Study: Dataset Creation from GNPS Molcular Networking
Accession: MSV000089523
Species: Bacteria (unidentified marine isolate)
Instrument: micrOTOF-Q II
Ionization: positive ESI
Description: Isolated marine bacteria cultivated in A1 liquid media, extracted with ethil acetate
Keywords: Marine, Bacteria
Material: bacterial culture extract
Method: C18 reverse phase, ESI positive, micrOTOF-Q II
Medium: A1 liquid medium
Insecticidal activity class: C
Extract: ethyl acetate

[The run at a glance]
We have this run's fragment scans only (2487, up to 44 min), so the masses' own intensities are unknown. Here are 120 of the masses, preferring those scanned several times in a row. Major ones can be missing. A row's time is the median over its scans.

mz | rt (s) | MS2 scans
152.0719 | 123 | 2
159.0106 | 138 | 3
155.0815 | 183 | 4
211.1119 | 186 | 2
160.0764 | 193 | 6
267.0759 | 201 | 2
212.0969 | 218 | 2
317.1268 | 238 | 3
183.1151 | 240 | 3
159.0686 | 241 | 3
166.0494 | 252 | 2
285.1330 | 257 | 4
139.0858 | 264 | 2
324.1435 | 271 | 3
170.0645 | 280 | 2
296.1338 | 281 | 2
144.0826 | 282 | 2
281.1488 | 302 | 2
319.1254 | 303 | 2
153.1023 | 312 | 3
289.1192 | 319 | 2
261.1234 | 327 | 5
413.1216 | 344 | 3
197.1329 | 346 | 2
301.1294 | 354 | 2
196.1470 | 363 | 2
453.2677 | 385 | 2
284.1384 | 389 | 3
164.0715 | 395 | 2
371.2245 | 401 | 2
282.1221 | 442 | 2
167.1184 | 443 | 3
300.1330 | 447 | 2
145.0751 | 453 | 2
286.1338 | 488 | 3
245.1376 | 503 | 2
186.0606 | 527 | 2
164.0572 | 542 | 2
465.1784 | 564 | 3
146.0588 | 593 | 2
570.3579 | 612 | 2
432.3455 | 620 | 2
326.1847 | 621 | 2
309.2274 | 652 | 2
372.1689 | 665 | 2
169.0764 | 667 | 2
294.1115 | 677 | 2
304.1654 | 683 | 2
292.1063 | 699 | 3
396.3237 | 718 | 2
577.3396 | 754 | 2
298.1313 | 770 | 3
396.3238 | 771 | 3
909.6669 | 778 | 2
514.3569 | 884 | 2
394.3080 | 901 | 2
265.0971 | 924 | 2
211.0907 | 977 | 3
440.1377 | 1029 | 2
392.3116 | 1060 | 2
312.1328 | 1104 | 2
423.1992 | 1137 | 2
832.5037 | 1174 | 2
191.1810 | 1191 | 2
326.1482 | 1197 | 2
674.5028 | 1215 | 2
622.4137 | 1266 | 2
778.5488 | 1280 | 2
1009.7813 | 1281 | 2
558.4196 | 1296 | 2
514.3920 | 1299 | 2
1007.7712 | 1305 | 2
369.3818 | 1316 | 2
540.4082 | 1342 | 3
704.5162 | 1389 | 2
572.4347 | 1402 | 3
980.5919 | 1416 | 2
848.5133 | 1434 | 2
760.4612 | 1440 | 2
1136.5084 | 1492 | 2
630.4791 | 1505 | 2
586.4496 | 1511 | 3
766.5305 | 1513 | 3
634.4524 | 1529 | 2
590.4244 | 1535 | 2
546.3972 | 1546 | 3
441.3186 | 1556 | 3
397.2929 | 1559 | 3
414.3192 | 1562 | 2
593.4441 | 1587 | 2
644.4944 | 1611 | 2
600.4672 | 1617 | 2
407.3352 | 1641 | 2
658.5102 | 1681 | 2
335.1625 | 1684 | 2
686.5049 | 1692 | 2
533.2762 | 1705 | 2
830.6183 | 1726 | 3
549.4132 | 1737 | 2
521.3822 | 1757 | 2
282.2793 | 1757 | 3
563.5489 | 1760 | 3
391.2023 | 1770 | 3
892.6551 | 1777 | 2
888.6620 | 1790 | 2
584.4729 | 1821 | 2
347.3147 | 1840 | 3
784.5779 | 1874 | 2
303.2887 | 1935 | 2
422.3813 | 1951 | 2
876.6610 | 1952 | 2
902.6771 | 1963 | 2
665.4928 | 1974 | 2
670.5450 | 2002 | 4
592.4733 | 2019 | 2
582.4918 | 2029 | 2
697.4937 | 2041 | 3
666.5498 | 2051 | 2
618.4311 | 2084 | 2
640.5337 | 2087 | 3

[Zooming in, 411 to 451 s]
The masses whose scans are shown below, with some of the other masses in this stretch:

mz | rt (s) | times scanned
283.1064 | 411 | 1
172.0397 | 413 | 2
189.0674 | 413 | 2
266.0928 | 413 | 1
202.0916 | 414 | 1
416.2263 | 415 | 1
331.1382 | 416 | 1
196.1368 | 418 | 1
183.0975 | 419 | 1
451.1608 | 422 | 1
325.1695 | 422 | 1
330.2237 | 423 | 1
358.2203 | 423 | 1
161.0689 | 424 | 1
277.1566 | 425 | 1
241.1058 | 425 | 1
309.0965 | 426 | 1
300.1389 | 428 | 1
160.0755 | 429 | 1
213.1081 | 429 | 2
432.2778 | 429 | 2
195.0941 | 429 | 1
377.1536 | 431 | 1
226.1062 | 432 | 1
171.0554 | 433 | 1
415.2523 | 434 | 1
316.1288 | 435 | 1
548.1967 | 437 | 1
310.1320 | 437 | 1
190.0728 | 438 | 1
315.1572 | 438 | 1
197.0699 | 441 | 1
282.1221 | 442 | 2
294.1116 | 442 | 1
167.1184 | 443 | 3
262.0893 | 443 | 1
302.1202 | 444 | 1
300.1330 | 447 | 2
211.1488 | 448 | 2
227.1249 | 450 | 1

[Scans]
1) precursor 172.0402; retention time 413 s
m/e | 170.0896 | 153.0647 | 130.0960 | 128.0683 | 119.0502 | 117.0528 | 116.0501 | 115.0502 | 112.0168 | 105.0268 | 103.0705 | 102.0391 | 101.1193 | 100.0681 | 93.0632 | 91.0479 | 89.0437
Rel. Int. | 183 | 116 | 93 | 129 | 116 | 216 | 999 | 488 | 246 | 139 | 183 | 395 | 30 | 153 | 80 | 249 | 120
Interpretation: Tentative composition C10H6NO2+. Another ion of the same compound would help confirm this. Much of the strong signal is not assigned to this ion.

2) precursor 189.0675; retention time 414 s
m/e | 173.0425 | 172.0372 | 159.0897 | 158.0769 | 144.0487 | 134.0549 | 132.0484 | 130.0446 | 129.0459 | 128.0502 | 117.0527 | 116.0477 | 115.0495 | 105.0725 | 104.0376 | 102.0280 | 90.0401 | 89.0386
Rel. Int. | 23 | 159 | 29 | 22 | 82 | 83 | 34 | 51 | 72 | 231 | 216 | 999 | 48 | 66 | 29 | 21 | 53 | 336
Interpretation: Likely formula C10H8N2O2 ([M+H]+, ion C10H9N2O2+).
Annotated peaks:
172.0372 C10H6NO2+ (loss of NH3)
129.0459 C8H5N2+ (loss of C2H4O2)
128.0502 C9H6N+ (loss of CH3NO2)
116.0477 C8H6N+ (loss of C2H3NO2)
89.0386 C7H5+

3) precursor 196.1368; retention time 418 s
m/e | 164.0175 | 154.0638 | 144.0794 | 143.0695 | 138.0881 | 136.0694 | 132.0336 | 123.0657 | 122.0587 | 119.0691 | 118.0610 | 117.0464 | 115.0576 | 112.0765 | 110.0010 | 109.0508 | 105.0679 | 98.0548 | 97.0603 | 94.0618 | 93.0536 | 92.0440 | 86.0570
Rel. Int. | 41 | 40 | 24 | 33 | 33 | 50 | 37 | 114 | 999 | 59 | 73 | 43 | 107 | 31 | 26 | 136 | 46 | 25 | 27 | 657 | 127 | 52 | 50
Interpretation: No annotation.

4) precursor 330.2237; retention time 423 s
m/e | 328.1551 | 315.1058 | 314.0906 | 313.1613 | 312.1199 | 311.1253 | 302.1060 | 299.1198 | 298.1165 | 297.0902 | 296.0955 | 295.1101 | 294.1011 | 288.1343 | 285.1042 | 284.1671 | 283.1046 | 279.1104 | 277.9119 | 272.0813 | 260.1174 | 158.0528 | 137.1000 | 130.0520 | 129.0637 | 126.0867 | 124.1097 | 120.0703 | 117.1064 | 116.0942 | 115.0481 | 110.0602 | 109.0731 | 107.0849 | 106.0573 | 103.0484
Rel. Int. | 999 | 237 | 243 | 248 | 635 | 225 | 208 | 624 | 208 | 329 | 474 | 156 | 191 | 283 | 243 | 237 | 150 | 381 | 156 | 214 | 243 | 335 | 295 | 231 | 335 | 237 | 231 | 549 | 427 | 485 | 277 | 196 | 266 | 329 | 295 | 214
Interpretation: By mass alone: 115.0481 C4H7N2O2+, 103.0484 C3H7N2O2+.

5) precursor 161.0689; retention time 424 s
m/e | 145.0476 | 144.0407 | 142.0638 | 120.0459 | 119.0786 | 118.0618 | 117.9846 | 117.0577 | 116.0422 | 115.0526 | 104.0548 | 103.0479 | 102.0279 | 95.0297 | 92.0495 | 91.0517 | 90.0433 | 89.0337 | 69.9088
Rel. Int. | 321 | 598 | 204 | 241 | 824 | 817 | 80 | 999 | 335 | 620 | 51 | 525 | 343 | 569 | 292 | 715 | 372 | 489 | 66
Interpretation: Precursor loses NH3 to 144.0407, HNCO to 118.0618.

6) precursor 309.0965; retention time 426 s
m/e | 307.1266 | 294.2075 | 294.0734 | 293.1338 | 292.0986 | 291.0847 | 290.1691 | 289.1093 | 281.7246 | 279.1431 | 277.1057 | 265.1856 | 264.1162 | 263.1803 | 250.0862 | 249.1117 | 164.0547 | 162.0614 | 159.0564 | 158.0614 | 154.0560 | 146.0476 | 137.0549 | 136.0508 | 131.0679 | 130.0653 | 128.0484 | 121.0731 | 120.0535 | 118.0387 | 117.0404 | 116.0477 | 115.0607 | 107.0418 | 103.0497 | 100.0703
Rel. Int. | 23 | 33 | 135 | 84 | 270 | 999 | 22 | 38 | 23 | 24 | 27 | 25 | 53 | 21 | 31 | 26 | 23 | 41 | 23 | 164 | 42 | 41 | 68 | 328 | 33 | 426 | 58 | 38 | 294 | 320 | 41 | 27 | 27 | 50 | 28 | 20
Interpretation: Precursor loses H2O to 291.0847. Ranked ion formulas (unconfirmed): C9H18N4O6P+, score 0.28.

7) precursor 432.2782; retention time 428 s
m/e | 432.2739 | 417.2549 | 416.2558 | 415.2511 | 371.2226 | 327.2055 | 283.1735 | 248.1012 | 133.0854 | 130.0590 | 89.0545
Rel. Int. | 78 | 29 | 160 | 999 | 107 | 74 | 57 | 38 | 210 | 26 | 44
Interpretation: Tentatively Nonaethylene glycol, OCCOCCOCCOCCOCCOCCOCCOCCOCCO (C18H38O10, [M+NH4]+).
Candidates for C18H38O10 [M+NH4]+, with the chance of each:
Nonaethylene glycol, OCCOCCOCCOCCOCCOCCOCCOCCOCCO: 63%
something else: 37%
Annotated peaks:
432.2739 C18H42NO10+ precursor
415.2511 C18H39O10+ (loss of NH3)
371.2226 C16H35O9+ (loss of C2H7NO)
283.1735 C12H27O7+
133.0854 C6H13O3+

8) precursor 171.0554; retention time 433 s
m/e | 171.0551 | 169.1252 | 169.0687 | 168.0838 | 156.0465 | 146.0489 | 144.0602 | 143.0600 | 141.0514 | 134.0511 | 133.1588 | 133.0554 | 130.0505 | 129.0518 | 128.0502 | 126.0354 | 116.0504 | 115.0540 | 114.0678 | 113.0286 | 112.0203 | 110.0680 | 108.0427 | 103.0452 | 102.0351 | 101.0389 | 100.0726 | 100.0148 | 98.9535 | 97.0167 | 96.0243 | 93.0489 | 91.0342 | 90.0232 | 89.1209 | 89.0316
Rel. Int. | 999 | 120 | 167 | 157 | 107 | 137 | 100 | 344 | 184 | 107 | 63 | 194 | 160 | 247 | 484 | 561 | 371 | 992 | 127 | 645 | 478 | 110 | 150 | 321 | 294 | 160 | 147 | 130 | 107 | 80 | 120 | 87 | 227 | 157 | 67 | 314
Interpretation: Precursor loses CO to 143.0600, HNCO to 128.0502.

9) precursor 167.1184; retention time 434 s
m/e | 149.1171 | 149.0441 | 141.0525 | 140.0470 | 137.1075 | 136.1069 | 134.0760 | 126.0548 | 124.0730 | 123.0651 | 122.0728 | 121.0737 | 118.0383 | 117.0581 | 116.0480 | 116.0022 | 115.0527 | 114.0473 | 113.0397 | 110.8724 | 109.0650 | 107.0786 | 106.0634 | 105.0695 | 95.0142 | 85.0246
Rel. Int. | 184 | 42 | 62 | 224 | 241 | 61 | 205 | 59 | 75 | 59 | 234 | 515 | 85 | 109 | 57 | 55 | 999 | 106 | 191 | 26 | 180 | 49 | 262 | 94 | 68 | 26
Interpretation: Composition C9H15N2O+; not identified further. A better scan would help confirm this. Much of the strong signal is not assigned to this ion.

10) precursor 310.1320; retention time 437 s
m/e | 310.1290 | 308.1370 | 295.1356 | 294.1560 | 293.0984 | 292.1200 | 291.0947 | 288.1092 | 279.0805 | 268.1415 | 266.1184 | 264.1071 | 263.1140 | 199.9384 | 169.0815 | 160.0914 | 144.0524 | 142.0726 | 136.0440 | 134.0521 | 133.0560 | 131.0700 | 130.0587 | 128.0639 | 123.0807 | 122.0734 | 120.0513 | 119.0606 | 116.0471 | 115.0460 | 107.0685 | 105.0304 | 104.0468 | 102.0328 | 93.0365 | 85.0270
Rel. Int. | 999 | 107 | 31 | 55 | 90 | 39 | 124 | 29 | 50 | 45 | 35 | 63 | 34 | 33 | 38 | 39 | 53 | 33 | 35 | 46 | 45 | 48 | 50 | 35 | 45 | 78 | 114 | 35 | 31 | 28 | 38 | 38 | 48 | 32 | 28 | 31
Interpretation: Precursor loses H2O to 292.1200. By mass alone: 107.0685 C4H11O3+.

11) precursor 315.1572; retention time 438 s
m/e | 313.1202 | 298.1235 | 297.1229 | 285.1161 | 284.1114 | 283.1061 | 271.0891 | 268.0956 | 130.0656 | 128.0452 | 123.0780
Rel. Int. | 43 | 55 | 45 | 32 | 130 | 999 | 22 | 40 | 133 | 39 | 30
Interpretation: Unassigned.

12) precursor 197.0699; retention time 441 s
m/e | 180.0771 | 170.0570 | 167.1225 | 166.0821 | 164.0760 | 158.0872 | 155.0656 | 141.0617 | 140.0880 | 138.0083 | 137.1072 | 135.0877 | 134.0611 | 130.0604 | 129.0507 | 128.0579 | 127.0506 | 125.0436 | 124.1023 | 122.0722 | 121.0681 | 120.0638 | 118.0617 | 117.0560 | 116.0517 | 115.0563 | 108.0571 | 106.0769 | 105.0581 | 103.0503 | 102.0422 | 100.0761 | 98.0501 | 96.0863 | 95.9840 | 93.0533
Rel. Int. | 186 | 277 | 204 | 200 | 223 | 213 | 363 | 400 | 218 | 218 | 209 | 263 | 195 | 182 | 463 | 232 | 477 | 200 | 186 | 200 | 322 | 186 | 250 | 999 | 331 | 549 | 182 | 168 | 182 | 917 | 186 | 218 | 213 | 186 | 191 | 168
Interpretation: Precursor loses HCN to 170.0570. By mass alone: 120.0638 C4H10NO3+.

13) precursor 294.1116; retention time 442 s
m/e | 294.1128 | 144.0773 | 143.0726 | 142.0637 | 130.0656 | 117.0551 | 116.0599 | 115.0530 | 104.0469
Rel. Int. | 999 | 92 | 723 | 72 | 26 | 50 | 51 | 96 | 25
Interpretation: Tentative composition C18H16NO3+.
Annotated peaks:
294.1128 C18H16NO3+ precursor
142.0637 C10H8N+
117.0551 C5H9O3+
115.0530 C9H7+

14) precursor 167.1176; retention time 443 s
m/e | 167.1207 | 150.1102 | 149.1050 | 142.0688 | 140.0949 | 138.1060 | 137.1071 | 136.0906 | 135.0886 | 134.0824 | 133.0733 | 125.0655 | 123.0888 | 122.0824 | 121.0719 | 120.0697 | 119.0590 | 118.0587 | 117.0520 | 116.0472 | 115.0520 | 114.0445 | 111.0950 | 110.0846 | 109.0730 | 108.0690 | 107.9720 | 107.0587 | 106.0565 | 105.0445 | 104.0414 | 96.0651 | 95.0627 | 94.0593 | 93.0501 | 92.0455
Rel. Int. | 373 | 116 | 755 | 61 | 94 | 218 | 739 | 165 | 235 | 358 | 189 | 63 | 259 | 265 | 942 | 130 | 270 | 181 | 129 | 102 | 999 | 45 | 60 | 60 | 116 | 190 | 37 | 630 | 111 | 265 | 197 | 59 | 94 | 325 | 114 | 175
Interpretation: Likely formula C9H14N2O ([M+H]+, ion C9H15N2O+). Much of the strong signal is not assigned to this ion.

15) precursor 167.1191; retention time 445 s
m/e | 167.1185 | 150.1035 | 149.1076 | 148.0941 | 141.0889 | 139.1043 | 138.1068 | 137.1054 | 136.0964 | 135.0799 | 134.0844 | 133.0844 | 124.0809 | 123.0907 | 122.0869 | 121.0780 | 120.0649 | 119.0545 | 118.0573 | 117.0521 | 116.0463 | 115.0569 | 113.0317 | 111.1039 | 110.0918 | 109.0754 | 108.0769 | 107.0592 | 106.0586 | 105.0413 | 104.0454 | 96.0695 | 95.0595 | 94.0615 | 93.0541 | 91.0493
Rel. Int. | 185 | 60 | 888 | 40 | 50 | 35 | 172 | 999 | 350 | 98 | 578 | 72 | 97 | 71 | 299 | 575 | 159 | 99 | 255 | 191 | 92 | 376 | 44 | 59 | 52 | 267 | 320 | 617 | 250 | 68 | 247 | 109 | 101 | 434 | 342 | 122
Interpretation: Composition C9H15N2O+; not identified further. A better scan would help confirm this. Much of the strong signal is not assigned to this ion.

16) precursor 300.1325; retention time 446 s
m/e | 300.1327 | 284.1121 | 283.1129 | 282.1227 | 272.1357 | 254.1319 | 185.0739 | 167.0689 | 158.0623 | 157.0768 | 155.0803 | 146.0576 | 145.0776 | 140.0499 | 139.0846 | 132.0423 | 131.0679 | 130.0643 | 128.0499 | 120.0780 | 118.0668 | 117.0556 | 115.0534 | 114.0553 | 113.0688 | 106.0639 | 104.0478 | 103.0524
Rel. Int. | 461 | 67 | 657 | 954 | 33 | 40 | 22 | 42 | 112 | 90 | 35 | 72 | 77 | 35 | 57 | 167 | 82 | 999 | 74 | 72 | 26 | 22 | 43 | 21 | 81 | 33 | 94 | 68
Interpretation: Likely formula C16H17N3O3 ([M+H]+, ion C16H18N3O3+).
Candidates for C16H17N3O3 [M+H]+, with the chance of each:
O=C1C2CC3(O)c4ccccc4NC3N2C(=O)C2CCCN12: 48%
something else: 52%
Annotated peaks:
300.1327 C16H18N3O3+ precursor
282.1227 C16H16N3O2+ (loss of H2O)
167.0689 C9H11O3+
157.0768 C10H9N2+
146.0576 C9H8NO+
139.0846 C7H11N2O+
132.0423 C8H6NO+
130.0643 C9H8N+
128.0499 C9H6N+
115.0534 C9H7+
113.0688 C5H9N2O+
104.0478 C7H6N+
103.0524 C8H7+

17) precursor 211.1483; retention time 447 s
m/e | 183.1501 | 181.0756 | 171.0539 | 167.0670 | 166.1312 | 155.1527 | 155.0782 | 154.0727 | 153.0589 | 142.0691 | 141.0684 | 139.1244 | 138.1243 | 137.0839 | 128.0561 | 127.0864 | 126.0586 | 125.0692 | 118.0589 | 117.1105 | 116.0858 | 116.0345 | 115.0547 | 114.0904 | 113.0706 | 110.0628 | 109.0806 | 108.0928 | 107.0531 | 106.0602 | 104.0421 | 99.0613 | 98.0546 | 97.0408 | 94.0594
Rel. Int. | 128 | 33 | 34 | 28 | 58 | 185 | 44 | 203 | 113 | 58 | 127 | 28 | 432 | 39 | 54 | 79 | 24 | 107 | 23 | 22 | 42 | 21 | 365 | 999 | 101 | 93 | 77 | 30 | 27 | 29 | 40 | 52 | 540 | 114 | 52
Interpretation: Unassigned.

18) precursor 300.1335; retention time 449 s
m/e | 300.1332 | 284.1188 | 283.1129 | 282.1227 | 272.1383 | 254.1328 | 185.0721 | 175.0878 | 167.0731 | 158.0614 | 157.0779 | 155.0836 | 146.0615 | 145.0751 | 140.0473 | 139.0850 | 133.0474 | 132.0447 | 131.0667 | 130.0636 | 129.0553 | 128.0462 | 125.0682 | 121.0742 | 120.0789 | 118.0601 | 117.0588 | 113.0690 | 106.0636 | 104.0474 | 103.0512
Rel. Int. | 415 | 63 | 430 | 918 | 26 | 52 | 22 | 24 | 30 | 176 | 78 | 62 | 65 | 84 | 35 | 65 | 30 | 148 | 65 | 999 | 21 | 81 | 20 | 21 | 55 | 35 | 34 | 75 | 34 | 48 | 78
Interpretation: Likely formula C16H17N3O3 ([M+H]+, ion C16H18N3O3+).
Candidates for C16H17N3O3 [M+H]+, with the chance of each:
O=C1C2CC3(O)c4ccccc4NC3N2C(=O)C2CCCN12: 48%
something else: 52%
Annotated peaks:
300.1332 C16H18N3O3+ precursor
282.1227 C16H16N3O2+ (loss of H2O)
155.0836 C12H11+
145.0751 C9H9N2+
139.0850 C7H11N2O+
132.0447 C8H6NO+
130.0636 C9H8N+
120.0789 C8H10N+
113.0690 C5H9N2O+
104.0474 C7H6N+
103.0512 C3H7N2O2+

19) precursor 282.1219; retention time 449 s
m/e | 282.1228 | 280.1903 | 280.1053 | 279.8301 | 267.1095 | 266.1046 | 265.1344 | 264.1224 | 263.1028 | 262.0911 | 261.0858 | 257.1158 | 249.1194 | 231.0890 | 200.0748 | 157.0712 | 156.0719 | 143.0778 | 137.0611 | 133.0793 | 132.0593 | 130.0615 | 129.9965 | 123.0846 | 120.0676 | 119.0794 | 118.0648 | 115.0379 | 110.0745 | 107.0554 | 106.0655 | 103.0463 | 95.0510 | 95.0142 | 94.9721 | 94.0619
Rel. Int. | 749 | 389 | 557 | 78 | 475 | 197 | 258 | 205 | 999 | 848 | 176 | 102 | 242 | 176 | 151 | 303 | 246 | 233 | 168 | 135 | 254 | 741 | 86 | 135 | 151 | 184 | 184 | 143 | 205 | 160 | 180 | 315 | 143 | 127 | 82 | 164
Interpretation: Tentative composition C16H16N3O2+. Another ion of the same compound would help confirm this.

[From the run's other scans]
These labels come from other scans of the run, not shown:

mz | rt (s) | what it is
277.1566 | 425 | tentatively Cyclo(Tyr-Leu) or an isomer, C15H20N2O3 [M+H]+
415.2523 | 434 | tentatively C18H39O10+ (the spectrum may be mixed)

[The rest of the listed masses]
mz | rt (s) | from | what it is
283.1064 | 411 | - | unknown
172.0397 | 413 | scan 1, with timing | probably [M+H-NH3]+ of the molecule that gives 189.0674 (C10H8N2O2)
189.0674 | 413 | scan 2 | probably C10H8N2O2 [M+H]+
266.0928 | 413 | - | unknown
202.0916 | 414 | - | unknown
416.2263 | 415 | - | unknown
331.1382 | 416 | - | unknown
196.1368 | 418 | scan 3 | unknown
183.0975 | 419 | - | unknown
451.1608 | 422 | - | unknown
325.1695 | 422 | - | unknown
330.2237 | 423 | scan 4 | unknown
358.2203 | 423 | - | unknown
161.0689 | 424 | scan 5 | unknown
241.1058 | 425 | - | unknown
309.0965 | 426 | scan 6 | unknown
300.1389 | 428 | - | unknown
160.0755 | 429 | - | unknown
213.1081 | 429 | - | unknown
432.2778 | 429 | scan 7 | tentatively Nonaethylene glycol, C18H38O10 [M+NH4]+, usually a lab contaminant
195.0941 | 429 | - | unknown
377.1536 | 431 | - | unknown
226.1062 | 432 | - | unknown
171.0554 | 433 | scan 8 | unknown
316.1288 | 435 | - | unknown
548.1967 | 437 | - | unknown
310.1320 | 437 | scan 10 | unknown
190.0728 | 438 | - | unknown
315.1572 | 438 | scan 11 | unknown
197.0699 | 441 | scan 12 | unknown
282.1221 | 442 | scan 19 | tentatively C16H16N3O2+
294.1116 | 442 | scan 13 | tentatively C18H16NO3+
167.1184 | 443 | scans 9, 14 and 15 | probably C9H14N2O [M+H]+ (the spectrum may be mixed)
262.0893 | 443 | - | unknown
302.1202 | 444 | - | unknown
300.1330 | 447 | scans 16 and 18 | probably C16H17N3O3 [M+H]+
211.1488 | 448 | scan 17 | unknown
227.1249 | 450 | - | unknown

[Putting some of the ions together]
- At 413 s, 2 masses probably come from one molecule, C10H8N2O2: 189.0674 [M+H]+ and 172.0397 [M+H-NH3]+.